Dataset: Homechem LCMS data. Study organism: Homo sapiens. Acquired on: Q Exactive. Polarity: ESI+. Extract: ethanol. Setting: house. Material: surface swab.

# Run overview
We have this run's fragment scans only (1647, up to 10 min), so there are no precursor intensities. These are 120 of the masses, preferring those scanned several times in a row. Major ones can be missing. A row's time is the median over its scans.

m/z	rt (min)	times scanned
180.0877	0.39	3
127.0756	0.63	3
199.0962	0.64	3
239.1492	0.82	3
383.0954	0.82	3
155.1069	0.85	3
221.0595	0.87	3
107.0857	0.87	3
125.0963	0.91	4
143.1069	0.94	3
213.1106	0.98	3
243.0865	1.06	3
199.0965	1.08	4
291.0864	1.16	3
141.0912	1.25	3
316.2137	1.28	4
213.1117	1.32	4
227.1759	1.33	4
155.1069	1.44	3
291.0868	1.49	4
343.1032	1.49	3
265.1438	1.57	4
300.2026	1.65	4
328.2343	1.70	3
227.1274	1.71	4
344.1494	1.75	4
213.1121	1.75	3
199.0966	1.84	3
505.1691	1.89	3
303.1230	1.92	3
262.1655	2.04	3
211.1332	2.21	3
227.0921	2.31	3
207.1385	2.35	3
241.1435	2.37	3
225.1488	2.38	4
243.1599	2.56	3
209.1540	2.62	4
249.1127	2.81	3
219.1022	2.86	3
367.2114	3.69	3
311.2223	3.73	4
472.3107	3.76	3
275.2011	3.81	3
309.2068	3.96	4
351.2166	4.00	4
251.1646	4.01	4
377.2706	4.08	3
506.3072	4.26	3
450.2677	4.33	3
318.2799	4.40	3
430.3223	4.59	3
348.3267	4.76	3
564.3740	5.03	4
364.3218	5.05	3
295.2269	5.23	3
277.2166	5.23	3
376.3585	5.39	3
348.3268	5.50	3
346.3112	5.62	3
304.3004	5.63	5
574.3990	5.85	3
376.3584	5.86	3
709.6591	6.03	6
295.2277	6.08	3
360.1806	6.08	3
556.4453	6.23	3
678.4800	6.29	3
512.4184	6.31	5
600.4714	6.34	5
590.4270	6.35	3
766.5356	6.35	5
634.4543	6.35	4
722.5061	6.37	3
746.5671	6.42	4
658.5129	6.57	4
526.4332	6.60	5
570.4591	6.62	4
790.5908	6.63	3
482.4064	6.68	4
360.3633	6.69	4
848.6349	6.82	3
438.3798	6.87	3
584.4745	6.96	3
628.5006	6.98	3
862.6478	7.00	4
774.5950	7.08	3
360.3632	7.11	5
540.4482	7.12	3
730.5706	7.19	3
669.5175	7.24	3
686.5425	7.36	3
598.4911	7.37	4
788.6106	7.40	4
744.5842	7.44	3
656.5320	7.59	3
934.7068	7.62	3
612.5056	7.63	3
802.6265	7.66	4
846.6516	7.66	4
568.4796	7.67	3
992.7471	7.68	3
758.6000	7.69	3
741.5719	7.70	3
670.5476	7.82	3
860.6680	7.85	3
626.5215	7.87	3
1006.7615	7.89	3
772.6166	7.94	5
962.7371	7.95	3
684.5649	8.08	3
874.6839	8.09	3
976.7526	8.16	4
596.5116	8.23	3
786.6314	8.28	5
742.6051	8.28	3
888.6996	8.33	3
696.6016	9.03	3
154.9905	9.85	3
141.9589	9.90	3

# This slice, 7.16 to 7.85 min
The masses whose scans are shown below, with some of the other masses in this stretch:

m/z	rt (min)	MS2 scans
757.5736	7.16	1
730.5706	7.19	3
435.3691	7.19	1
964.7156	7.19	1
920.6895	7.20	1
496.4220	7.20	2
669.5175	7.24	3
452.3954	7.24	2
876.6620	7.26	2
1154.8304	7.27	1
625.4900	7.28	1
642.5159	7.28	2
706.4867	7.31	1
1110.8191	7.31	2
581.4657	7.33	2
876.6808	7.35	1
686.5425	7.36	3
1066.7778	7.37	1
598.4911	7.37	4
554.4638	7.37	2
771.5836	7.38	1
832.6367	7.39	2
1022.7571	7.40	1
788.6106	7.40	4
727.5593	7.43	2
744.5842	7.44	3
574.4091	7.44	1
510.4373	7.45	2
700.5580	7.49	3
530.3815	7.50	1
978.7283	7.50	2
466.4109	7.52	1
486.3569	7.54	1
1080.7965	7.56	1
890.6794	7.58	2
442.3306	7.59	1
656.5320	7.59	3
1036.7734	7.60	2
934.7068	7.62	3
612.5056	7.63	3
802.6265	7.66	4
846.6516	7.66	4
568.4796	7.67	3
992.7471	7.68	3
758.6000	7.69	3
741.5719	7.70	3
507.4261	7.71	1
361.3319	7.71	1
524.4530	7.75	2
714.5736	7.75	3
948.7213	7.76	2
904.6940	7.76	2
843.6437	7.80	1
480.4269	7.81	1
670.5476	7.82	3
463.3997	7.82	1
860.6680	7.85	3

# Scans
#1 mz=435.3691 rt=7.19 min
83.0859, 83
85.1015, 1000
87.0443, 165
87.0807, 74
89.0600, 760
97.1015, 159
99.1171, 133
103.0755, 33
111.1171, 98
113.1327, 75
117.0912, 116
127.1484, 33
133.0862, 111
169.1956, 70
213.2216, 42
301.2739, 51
Tentatively CCCCCCCCCCCCCCOCCOCCOCCOCCOCCO or a related isomer (C24H50O6, [M+H]+). Likely class: Organooxygen compounds.
Peak assignments:
301.2739 C18H37O3+
213.2216 C14H29O+
169.1956 C12H25+
117.0912 C6H13O2+
113.1327 C8H17+
111.1171 C8H15+
99.1171 C7H15+
97.1015 C7H13+
87.0807 C5H11O+
87.0443 C4H7O2+
85.1015 C6H13+
83.0859 C6H11+

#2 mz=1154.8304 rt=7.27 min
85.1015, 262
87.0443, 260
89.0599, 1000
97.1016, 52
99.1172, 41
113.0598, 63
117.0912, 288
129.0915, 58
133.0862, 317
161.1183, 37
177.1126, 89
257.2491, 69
Low-mass fragments fit 133.0862 C6H13O3+, 129.0915 C7H13O2+, 117.0912 C6H13O2+, 113.0598 C6H9O2+, 97.1016 C7H13+, 89.0599 C4H9O2+, 87.0443 C4H7O2+, 85.1015 C6H13+.

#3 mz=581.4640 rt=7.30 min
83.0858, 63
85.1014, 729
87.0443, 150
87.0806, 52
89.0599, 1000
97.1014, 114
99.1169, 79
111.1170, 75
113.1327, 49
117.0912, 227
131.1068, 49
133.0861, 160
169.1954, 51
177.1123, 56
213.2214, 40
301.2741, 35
Ion formula probably C31H65O9+. Likely class: Organooxygen compounds.
Peak assignments:
169.1954 C12H25+
131.1068 C7H15O2+
117.0912 C6H13O2+
113.1327 C8H17+
111.1170 C8H15+
99.1169 C7H15+
97.1014 C7H13+
87.0806 C5H11O+
87.0443 C4H7O2+
85.1014 C6H13+
83.0858 C6H11+

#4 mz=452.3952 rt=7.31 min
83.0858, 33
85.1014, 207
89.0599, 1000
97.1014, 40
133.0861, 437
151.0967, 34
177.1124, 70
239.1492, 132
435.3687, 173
Elutes with scan 1, and together they fit one molecule, C24H50O6, as [M+H]+ there and [M+NH4]+ here. Tentatively CCCCCCCCCCCCCCOCCOCCOCCOCCOCCO or a related isomer (C24H50O6, [M+NH4]+). Likely class: Organooxygen compounds.
Peak assignments:
435.3687 C24H51O6+ (NH3 lost)
239.1492 C10H23O6+
85.1014 C6H13+

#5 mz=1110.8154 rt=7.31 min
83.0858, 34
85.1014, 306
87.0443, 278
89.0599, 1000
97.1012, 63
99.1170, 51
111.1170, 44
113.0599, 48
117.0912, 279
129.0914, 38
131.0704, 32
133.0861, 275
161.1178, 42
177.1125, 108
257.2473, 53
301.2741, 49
Low-mass fragments fit 133.0861 C6H13O3+, 117.0912 C6H13O2+, 99.1170 C7H15+, 97.1012 C7H13+, 89.0599 C4H9O2+, 87.0443 C4H7O2+, 85.1014 C6H13+.

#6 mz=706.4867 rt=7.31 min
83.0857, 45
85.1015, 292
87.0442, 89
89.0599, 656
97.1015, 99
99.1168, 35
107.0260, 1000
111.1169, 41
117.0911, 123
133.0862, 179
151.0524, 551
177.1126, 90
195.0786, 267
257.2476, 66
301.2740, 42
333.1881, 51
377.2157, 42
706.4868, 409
Low-mass fragments fit 133.0862 C6H13O3+, 117.0911 C6H13O2+, 97.1015 C7H13+, 89.0599 C4H9O2+, 87.0442 C4H7O2+, 85.1015 C6H13+.

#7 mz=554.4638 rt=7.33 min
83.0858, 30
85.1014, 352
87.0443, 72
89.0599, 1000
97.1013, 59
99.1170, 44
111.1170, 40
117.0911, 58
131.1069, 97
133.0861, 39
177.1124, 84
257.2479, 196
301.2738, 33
C29H64NO8+; most likely C29H60O8 as [M+NH4]+. No structure assigned. Likely class: Organooxygen compounds.
Peak assignments:
257.2479 C16H33O2+
131.1069 C7H15O2+
117.0911 C6H13O2+
99.1170 C7H15+
97.1013 C7H13+
87.0443 C4H7O2+
85.1014 C6H13+

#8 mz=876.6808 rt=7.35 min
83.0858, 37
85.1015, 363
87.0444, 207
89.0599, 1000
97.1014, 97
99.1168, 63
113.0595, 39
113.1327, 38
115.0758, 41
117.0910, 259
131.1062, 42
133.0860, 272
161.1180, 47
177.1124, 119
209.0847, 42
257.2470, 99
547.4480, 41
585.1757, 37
Low-mass fragments fit 133.0860 C6H13O3+, 117.0910 C6H13O2+, 99.1168 C7H15+, 97.1014 C7H13+, 89.0599 C4H9O2+, 87.0444 C4H7O2+, 85.1015 C6H13+.

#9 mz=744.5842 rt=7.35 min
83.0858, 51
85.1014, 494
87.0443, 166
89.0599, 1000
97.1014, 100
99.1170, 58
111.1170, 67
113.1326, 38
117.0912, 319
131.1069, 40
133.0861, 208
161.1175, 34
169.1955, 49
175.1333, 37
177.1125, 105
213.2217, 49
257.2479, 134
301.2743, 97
Tentatively CCCCCCCCCCCCCCCCOCCOCCOCCOCCOCCOCCOCCOCCOCCOCCOCCO or a related isomer (C38H78O12, [M+NH4]+). Likely class: Organooxygen compounds.
Peak assignments:
301.2743 C18H37O3+
257.2479 C16H33O2+
213.2217 C14H29O+
177.1125 C8H17O4+
169.1955 C12H25+
133.0861 C6H13O3+
117.0912 C6H13O2+
111.1170 C8H15+
99.1170 C7H15+
97.1014 C7H13+
89.0599 C4H9O2+
87.0443 C4H7O2+
85.1014 C6H13+
83.0858 C6H11+

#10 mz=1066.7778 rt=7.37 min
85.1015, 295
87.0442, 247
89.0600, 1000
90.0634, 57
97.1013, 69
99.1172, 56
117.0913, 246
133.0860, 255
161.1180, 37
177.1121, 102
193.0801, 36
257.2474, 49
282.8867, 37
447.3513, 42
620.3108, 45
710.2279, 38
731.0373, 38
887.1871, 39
Ion formula probably C60H108NO14+.
Peak assignments:
257.2474 C16H33O2+
117.0913 C6H13O2+
99.1172 C7H15+
97.1013 C7H13+
87.0442 C4H7O2+
85.1015 C6H13+

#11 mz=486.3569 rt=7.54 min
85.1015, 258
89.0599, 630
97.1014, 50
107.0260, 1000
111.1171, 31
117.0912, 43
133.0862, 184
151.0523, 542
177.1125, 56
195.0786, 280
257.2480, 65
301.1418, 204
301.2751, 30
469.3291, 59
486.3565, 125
Tentatively CCCCCCCCCCCCOCCOCCOCCOCCOCCOCCCl or a related isomer (C24H49ClO6, [M+NH4]+). Likely class: Organooxygen compounds.
Peak assignments:
486.3565 C24H53ClNO6+ (precursor)
469.3291 C24H50ClO6+ (NH3 lost)
301.1418 C12H26ClO6+
257.2480 C16H33O2+
195.0786 C8H16ClO3+
151.0523 C6H12ClO2+
117.0912 C6H13O2+
107.0260 C4H8ClO+
97.1014 C7H13+
85.1015 C6H13+

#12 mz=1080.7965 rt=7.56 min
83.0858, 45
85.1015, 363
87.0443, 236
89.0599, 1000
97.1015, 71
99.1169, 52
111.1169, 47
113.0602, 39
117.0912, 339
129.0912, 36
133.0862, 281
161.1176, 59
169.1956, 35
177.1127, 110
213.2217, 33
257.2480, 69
C54H114NO19+; most likely C54H110O19 as [M+NH4]+. No structure assigned. This scan alone may not settle the call.
Chance of each structure for C54H110O19 [M+NH4]+:
CCCCCCCCCCCCCCCCCCOCCOCCOCCOCCOCCOCCOCCOCCOCCOCCOCCOCCOCCOCCOCCOCCOCCOCCO (34%)
something else (66%)
Peak assignments:
257.2480 C16H33O2+
177.1127 C8H17O4+
161.1176 C8H17O3+
133.0862 C6H13O3+
117.0912 C6H13O2+
111.1169 C8H15+
99.1169 C7H15+
97.1015 C7H13+
89.0599 C4H9O2+
87.0443 C4H7O2+
85.1015 C6H13+
83.0858 C6H11+

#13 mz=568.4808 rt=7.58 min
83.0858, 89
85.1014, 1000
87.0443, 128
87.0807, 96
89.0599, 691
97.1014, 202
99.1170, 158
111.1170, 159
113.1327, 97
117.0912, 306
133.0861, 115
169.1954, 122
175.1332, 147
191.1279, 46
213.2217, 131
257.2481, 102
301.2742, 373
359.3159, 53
Tentatively CCCCCCCCCCCCOCC(C)OCC(C)OCC(C)OCC(C)OCCOCCOCCO or a related isomer (C30H62O8, [M+NH4]+). Likely class: Organooxygen compounds.
Peak assignments:
301.2742 C18H37O3+
257.2481 C16H33O2+
213.2217 C14H29O+
191.1279 C9H19O4+
175.1332 C9H19O3+
169.1954 C12H25+
117.0912 C6H13O2+
113.1327 C8H17+
111.1170 C8H15+
99.1170 C7H15+
97.1014 C7H13+
87.0807 C5H11O+
87.0443 C4H7O2+
85.1014 C6H13+
83.0858 C6H11+

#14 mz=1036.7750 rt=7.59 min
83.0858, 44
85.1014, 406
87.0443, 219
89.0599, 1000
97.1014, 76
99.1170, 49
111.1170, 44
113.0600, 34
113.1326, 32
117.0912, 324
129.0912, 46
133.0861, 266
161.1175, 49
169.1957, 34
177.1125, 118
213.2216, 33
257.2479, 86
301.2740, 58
C52H110NO18+; most likely C52H106O18 as [M+NH4]+. No structure assigned.
Chance of each structure for C52H106O18 [M+NH4]+:
CCCCCCCCCCCCCCCCCCOCCOCCOCCOCCOCCOCCOCCOCCOCCOCCOCCOCCOCCOCCOCCOCCOCCO (48%)
something else (52%)
Peak assignments:
301.2740 C18H37O3+
257.2479 C16H33O2+
177.1125 C8H17O4+
161.1175 C8H17O3+
133.0861 C6H13O3+
129.0912 C7H13O2+
117.0912 C6H13O2+
111.1170 C8H15+
99.1170 C7H15+
97.1014 C7H13+
89.0599 C4H9O2+
87.0443 C4H7O2+
85.1014 C6H13+
83.0858 C6H11+

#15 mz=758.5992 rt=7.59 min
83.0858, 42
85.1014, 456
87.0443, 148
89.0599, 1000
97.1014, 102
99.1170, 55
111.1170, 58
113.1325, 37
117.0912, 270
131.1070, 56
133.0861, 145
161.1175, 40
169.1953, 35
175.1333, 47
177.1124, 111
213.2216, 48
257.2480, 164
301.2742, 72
Tentatively CCCCCCCCCCCCCCCCCOCCOCCOCCOCCOCCOCCOCCOCCOCCOCCOCCO or a related isomer (C39H80O12, [M+NH4]+). Likely class: Organooxygen compounds.
Peak assignments:
301.2742 C18H37O3+
257.2480 C16H33O2+
213.2216 C14H29O+
177.1124 C8H17O4+
175.1333 C9H19O3+
133.0861 C6H13O3+
131.1070 C7H15O2+
117.0912 C6H13O2+
111.1170 C8H15+
99.1170 C7H15+
97.1014 C7H13+
89.0599 C4H9O2+
87.0443 C4H7O2+
85.1014 C6H13+
83.0858 C6H11+

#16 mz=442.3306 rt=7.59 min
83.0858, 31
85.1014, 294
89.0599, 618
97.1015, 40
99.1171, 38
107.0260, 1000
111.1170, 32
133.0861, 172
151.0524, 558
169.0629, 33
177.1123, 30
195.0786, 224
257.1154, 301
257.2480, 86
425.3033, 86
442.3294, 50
Candidate ion formulas, none certain: C21H49NO6P+, score 0.75. Under C21H49NO6P+: assigned ions: 425.3033 C21H46O6P+, 257.2480 C16H33O2+, 257.1154 C9H22O6P+, 195.0786 C7H16O4P+, 151.0524 C5H12O3P+, 85.1014 C6H13+.

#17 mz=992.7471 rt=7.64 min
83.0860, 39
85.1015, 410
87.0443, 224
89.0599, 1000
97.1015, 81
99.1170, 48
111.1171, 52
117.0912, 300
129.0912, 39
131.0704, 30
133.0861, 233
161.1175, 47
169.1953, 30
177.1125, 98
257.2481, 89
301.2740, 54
Tentatively CCCCCCCCCCCCCCCCCCOCCOCCOCCOCCOCCOCCOCCOCCOCCOCCOCCOCCOCCOCCOCCOCCO or a related isomer (C50H102O17, [M+NH4]+).
Peak assignments:
301.2740 C18H37O3+
257.2481 C16H33O2+
177.1125 C8H17O4+
161.1175 C8H17O3+
133.0861 C6H13O3+
117.0912 C6H13O2+
111.1171 C8H15+
99.1170 C7H15+
97.1015 C7H13+
89.0599 C4H9O2+
87.0443 C4H7O2+
85.1015 C6H13+

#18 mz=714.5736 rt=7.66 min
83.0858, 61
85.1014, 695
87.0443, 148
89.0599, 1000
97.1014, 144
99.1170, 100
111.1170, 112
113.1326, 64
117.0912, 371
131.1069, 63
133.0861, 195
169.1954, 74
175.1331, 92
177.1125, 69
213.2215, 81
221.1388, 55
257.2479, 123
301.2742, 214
Tentatively CCCCCCCCCCCCCCCCCOCCOCCOCCOCCOCCOCCOCCOCCOCCOCCO or a related isomer (C37H76O11, [M+NH4]+). Likely class: Organooxygen compounds.
Peak assignments:
301.2742 C18H37O3+
257.2479 C16H33O2+
213.2215 C14H29O+
175.1331 C9H19O3+
169.1954 C12H25+
131.1069 C7H15O2+
117.0912 C6H13O2+
113.1326 C8H17+
111.1170 C8H15+
99.1170 C7H15+
97.1014 C7H13+
87.0443 C4H7O2+
85.1014 C6H13+
83.0858 C6H11+

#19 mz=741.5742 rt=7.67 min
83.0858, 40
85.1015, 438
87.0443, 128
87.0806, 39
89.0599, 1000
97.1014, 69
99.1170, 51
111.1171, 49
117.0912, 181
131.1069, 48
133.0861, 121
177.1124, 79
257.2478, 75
Comes out with scan 15, and together they fit one molecule, C39H80O12, as [M+NH4]+ there and [M+H]+ here. The ion is then C39H81O12+.
Chance of each structure for C39H80O12 [M+H]+:
CCCCCCCCCCCCOCCOCCOCCOCCOCCOCCOCCOCCOCCOCCOCCOCC(C)CC (15%)
CCCCCCCCCCCCOCCOCCOCCOCCOCCOCCOCCOCCOCCOCCOCCOCCCCC (12%)
CCCCCCCCCCCCOCC(C)OCC(C)OCC(C)OCC(C)OCC(C)OCCOCCOCCOCCOCCOCCO (5%)
something else (68%)
Peak assignments:
257.2478 C16H33O2+
177.1124 C8H17O4+
133.0861 C6H13O3+
131.1069 C7H15O2+
117.0912 C6H13O2+
111.1171 C8H15+
99.1170 C7H15+
97.1014 C7H13+
89.0599 C4H9O2+
87.0443 C4H7O2+
85.1015 C6H13+
83.0858 C6H11+

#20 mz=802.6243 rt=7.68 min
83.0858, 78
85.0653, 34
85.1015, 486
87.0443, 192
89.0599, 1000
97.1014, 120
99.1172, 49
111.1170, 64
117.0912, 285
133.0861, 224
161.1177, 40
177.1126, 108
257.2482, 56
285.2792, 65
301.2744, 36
Tentatively CCCCCCCCCCCCCCCCCOCCOCCOCCOCCOCCOCCOCCOCCOCCOCCOCCOCCO or a related isomer (C41H84O13, [M+NH4]+). Likely class: Organooxygen compounds.
Peak assignments:
285.2792 C18H37O2+
257.2482 C16H33O2+
177.1126 C8H17O4+
133.0861 C6H13O3+
117.0912 C6H13O2+
111.1170 C8H15+
99.1172 C7H15+
97.1014 C7H13+
89.0599 C4H9O2+
87.0443 C4H7O2+
85.1015 C6H13+
83.0858 C6H11+

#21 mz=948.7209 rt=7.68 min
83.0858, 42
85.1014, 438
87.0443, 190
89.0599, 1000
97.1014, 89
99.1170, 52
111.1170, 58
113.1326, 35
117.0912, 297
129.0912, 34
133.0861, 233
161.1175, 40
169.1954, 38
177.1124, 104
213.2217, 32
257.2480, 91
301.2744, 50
C48H102NO16+; most likely C48H98O16 as [M+NH4]+. No structure assigned.
Chance of each structure for C48H98O16 [M+NH4]+:
CCCCCCCCCCCCCCCCCCOCCOCCOCCOCCOCCOCCOCCOCCOCCOCCOCCOCCOCCOCCOCCO (48%)
something else (52%)
Peak assignments:
301.2744 C18H37O3+
257.2480 C16H33O2+
177.1124 C8H17O4+
161.1175 C8H17O3+
133.0861 C6H13O3+
117.0912 C6H13O2+
111.1170 C8H15+
99.1170 C7H15+
97.1014 C7H13+
89.0599 C4H9O2+
87.0443 C4H7O2+
85.1014 C6H13+
83.0858 C6H11+

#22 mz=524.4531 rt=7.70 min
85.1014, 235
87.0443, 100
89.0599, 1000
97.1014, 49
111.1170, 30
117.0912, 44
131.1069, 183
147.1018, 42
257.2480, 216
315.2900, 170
Tentatively CCCCCCCCCCCCOCC(C)OCC(C)OCC(C)OCC(C)OCCOCCO or a related isomer (C28H58O7, [M+NH4]+). Likely class: Organooxygen compounds.
Peak assignments:
257.2480 C16H33O2+
147.1018 C7H15O3+
131.1069 C7H15O2+
117.0912 C6H13O2+
97.1014 C7H13+
87.0443 C4H7O2+
85.1014 C6H13+

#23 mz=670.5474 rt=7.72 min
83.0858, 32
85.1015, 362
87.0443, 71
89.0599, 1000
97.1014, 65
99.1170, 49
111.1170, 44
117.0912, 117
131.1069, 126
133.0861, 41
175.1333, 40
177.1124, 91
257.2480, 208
Tentatively CCCCCCCCCCCCCCOCC(C)OCC(C)OCC(C)OCCOCCOCCOCCOCCOCCO or a related isomer (C35H72O10, [M+NH4]+). Likely class: Organooxygen compounds.
Peak assignments:
257.2480 C16H33O2+
131.1069 C7H15O2+
117.0912 C6H13O2+
111.1170 C8H15+
99.1170 C7H15+
97.1014 C7H13+
87.0443 C4H7O2+
85.1015 C6H13+

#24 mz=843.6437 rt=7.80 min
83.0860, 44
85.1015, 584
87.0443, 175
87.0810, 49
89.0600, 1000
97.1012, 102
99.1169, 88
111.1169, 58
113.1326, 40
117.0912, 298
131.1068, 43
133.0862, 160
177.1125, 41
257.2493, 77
Tentatively CCCCCCCCCCCCCCCCCCOCCOCCOCCOCCOCCOCCOCCOCCOCCOCCOCCOCCOCCO or a related isomer (C44H90O14, [M+H]+). Likely class: Organooxygen compounds.
Chance of each structure for C44H90O14 [M+H]+:
CCCCCCCCCCCCCCCCCCOCCOCCOCCOCCOCCOCCOCCOCCOCCOCCOCCOCCOCCO (11%)
CCCCCCCCCCCCOCCOCCOCCOCCOCCOCCOCCOCCOCCOCCOCCOCCOCCOCCCCCC (in silico) (4%)
something else (85%)
Peak assignments:
177.1125 C8H17O4+
133.0862 C6H13O3+
131.1068 C7H15O2+
117.0912 C6H13O2+
111.1169 C8H15+
99.1169 C7H15+
97.1012 C7H13+
89.0600 C4H9O2+
87.0810 C5H11O+
87.0443 C4H7O2+
85.1015 C6H13+
83.0860 C6H11+

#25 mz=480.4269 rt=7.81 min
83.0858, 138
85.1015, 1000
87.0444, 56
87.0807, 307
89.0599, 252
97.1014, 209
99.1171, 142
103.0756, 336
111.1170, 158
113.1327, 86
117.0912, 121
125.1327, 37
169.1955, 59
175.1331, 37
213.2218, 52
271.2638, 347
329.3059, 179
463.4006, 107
C26H58NO6+; most likely C26H54O6 as [M+NH4]+. No structure assigned. Likely class: Organooxygen compounds.
Chance of each structure for C26H54O6 [M+NH4]+:
CCCCCCCCCCCCOCCOCC(C)OCC(C)OCC(C)OCC(C)O (in silico) (10%)
something else (90%)
Peak assignments:
463.4006 C26H55O6+ (NH3 lost)
213.2218 C14H29O+
169.1955 C12H25+
117.0912 C6H13O2+
113.1327 C8H17+
111.1170 C8H15+
103.0756 C5H11O2+
99.1171 C7H15+
97.1014 C7H13+
87.0807 C5H11O+
87.0444 C4H7O2+
85.1015 C6H13+
83.0858 C6H11+

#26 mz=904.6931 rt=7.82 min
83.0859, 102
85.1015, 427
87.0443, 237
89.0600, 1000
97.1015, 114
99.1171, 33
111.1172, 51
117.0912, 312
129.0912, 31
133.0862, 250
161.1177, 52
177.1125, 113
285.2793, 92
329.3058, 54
C46H98NO15+; most likely C46H94O15 as [M+NH4]+. No structure assigned. Likely class: Organooxygen compounds.
Chance of each structure for C46H94O15 [M+NH4]+:
CCCCCCCCCCCCCCCCCCOCCOCCOCCOCCOCCOCCOCCOCCOCCOCCOCCOCCOCCOCCO (48%)
something else (52%)
Peak assignments:
329.3058 C20H41O3+
285.2793 C18H37O2+
177.1125 C8H17O4+
161.1177 C8H17O3+
133.0862 C6H13O3+
117.0912 C6H13O2+
111.1172 C8H15+
97.1015 C7H13+
89.0600 C4H9O2+
87.0443 C4H7O2+
85.1015 C6H13+
83.0859 C6H11+

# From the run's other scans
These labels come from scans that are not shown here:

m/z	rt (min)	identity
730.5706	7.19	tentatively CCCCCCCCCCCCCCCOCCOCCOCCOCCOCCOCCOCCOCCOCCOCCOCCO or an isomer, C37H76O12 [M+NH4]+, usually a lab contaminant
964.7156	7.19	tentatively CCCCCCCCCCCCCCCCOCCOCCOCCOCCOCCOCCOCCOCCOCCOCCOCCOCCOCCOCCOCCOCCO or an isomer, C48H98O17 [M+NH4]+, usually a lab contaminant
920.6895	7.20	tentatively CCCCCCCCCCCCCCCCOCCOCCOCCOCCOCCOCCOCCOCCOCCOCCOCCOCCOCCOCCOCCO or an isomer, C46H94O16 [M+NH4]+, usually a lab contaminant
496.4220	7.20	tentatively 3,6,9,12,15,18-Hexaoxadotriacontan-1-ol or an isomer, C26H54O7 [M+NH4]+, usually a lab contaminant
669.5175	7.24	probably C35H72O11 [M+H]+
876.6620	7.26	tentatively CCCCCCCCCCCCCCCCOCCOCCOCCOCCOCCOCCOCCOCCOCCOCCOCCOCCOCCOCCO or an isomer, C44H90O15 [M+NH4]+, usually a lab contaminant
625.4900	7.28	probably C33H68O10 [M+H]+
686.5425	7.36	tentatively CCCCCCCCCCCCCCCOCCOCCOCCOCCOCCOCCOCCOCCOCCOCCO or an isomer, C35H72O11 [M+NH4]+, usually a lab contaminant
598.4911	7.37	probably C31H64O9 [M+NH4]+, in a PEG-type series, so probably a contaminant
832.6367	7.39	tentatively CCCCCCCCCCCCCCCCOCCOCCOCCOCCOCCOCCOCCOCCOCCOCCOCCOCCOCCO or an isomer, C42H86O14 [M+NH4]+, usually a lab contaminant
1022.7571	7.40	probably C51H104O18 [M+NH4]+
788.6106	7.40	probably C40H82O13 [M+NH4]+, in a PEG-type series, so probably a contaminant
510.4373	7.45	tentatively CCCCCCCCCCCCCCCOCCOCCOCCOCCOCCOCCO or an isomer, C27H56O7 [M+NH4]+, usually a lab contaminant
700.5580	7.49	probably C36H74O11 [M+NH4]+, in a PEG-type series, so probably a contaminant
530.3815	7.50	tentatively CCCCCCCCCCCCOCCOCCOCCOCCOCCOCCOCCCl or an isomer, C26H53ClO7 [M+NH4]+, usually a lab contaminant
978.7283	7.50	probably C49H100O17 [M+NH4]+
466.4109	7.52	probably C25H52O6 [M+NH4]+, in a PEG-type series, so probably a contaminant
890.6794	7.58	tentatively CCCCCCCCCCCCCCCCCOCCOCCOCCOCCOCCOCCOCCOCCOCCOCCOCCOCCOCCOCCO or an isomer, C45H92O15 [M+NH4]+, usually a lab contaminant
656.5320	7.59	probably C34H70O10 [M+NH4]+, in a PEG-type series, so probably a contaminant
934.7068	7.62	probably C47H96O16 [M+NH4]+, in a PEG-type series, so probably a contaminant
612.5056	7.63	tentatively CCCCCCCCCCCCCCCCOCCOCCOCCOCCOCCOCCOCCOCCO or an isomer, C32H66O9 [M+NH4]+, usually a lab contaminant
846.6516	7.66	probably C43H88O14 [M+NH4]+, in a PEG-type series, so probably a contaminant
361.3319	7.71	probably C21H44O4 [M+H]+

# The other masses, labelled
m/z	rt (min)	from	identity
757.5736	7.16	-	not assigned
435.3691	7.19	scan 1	tentatively CCCCCCCCCCCCCCOCCOCCOCCOCCOCCO or an isomer, C24H50O6 [M+H]+, usually a lab contaminant
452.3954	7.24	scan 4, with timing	probably [M+NH4]+ of the molecule that gives 435.3691 (tentatively CCCCCCCCCCCCCCOCCOCCOCCOCCOCCO or an isomer), usually a lab contaminant
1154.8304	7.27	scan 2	not assigned
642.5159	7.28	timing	probably [M+NH4]+ of the molecule that gives 625.4900 (C33H68O10)
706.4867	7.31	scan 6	not assigned
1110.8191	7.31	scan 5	not assigned
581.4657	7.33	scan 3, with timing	probably [M+H]+ of the molecule that gives 598.4911 (C31H64O9), in a PEG-type series, so probably a contaminant
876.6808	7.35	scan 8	not assigned
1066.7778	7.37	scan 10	tentatively C60H108NO14+
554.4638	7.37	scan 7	probably C29H60O8 [M+NH4]+, in a PEG-type series, so probably a contaminant
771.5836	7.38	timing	probably [M+H]+ of the molecule that gives 788.6106 (C40H82O13), in a PEG-type series, so probably a contaminant
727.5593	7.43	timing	probably [M+H]+ of the molecule that gives 744.5842 (C38H78O12), usually a lab contaminant
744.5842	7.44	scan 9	tentatively CCCCCCCCCCCCCCCCOCCOCCOCCOCCOCCOCCOCCOCCOCCOCCOCCO or an isomer, C38H78O12 [M+NH4]+, usually a lab contaminant
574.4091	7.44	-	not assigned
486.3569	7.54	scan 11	tentatively CCCCCCCCCCCCOCCOCCOCCOCCOCCOCCCl or an isomer, C24H49ClO6 [M+NH4]+, usually a lab contaminant
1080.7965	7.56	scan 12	probably C54H110O19 [M+NH4]+, in a PEG-type series, so probably a contaminant
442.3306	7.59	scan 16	not assigned
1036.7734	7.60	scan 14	probably C52H106O18 [M+NH4]+, in a PEG-type series, so probably a contaminant
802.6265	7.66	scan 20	tentatively CCCCCCCCCCCCCCCCCOCCOCCOCCOCCOCCOCCOCCOCCOCCOCCOCCOCCO or an isomer, C41H84O13 [M+NH4]+, usually a lab contaminant
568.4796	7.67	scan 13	tentatively CCCCCCCCCCCCOCC(C)OCC(C)OCC(C)OCC(C)OCCOCCOCCO or an isomer, C30H62O8 [M+NH4]+, usually a lab contaminant
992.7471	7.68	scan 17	tentatively CCCCCCCCCCCCCCCCCCOCCOCCOCCOCCOCCOCCOCCOCCOCCOCCOCCOCCOCCOCCOCCOCCO or an isomer, C50H102O17 [M+NH4]+, usually a lab contaminant
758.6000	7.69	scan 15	tentatively CCCCCCCCCCCCCCCCCOCCOCCOCCOCCOCCOCCOCCOCCOCCOCCOCCO or an isomer, C39H80O12 [M+NH4]+, usually a lab contaminant
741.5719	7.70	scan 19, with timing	probably [M+H]+ of the molecule that gives 758.6000 (C39H80O12), usually a lab contaminant
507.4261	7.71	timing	probably [M+H]+ of the molecule that gives 524.4530 (tentatively CCCCCCCCCCCCOCC(C)OCC(C)OCC(C)OCC(C)OCCOCCO or an isomer), usually a lab contaminant
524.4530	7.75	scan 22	tentatively CCCCCCCCCCCCOCC(C)OCC(C)OCC(C)OCC(C)OCCOCCO or an isomer, C28H58O7 [M+NH4]+, usually a lab contaminant
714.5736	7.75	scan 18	tentatively CCCCCCCCCCCCCCCCCOCCOCCOCCOCCOCCOCCOCCOCCOCCOCCO or an isomer, C37H76O11 [M+NH4]+, usually a lab contaminant
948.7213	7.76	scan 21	probably C48H98O16 [M+NH4]+, in a PEG-type series, so probably a contaminant
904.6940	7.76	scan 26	probably C46H94O15 [M+NH4]+, in a PEG-type series, so probably a contaminant
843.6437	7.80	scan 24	tentatively CCCCCCCCCCCCCCCCCCOCCOCCOCCOCCOCCOCCOCCOCCOCCOCCOCCOCCOCCO or an isomer, C44H90O14 [M+H]+, usually a lab contaminant
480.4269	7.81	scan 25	probably C26H54O6 [M+NH4]+, in a PEG-type series, so probably a contaminant
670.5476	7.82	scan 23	tentatively CCCCCCCCCCCCCCOCC(C)OCC(C)OCC(C)OCCOCCOCCOCCOCCOCCO or an isomer, C35H72O10 [M+NH4]+, usually a lab contaminant
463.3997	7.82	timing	probably [M+H]+ of the molecule that gives 480.4269 (C26H54O6), in a PEG-type series, so probably a contaminant
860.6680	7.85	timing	probably [M+NH4]+ of the molecule that gives 843.6437 (C44H90O14), usually a lab contaminant

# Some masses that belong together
- At 7.19 min, 2 masses probably come from one molecule, tentatively CCCCCCCCCCCCCCOCCOCCOCCOCCOCCO or an isomer (C24H50O6), usually a lab contaminant: 435.3691 [M+H]+ and 452.3954 [M+NH4]+.
- At 7.28 min, 2 masses probably come from one molecule, C33H68O10: 625.4900 [M+H]+ and 642.5159 [M+NH4]+.
- At 7.37 min, 2 masses probably come from one molecule, C31H64O9, in a PEG-type series, so probably a contaminant: 598.4911 [M+NH4]+ and 581.4657 [M+H]+.
- At 7.40 min, 2 masses probably come from one molecule, C40H82O13, in a PEG-type series, so probably a contaminant: 788.6106 [M+NH4]+ and 771.5836 [M+H]+.
- At 7.44 min, 2 masses probably come from one molecule, tentatively CCCCCCCCCCCCCCCCOCCOCCOCCOCCOCCOCCOCCOCCOCCOCCOCCO or an isomer (C38H78O12), usually a lab contaminant: 744.5842 [M+NH4]+ and 727.5593 [M+H]+.
- At 7.69 min, 2 masses probably come from one molecule, tentatively CCCCCCCCCCCCCCCCCOCCOCCOCCOCCOCCOCCOCCOCCOCCOCCOCCO or an isomer (C39H80O12), usually a lab contaminant: 758.6000 [M+NH4]+ and 741.5719 [M+H]+.
- At 7.75 min, 2 masses probably come from one molecule, tentatively CCCCCCCCCCCCOCC(C)OCC(C)OCC(C)OCC(C)OCCOCCO or an isomer (C28H58O7), usually a lab contaminant: 524.4530 [M+NH4]+ and 507.4261 [M+H]+.
- At 7.80 min, 2 masses probably come from one molecule, tentatively CCCCCCCCCCCCCCCCCCOCCOCCOCCOCCOCCOCCOCCOCCOCCOCCOCCOCCOCCO or an isomer (C44H90O14), usually a lab contaminant: 843.6437 [M+H]+ and 860.6680 [M+NH4]+.
- At 7.81 min, 2 masses probably come from one molecule, C26H54O6, in a PEG-type series, so probably a contaminant: 480.4269 [M+NH4]+ and 463.3997 [M+H]+.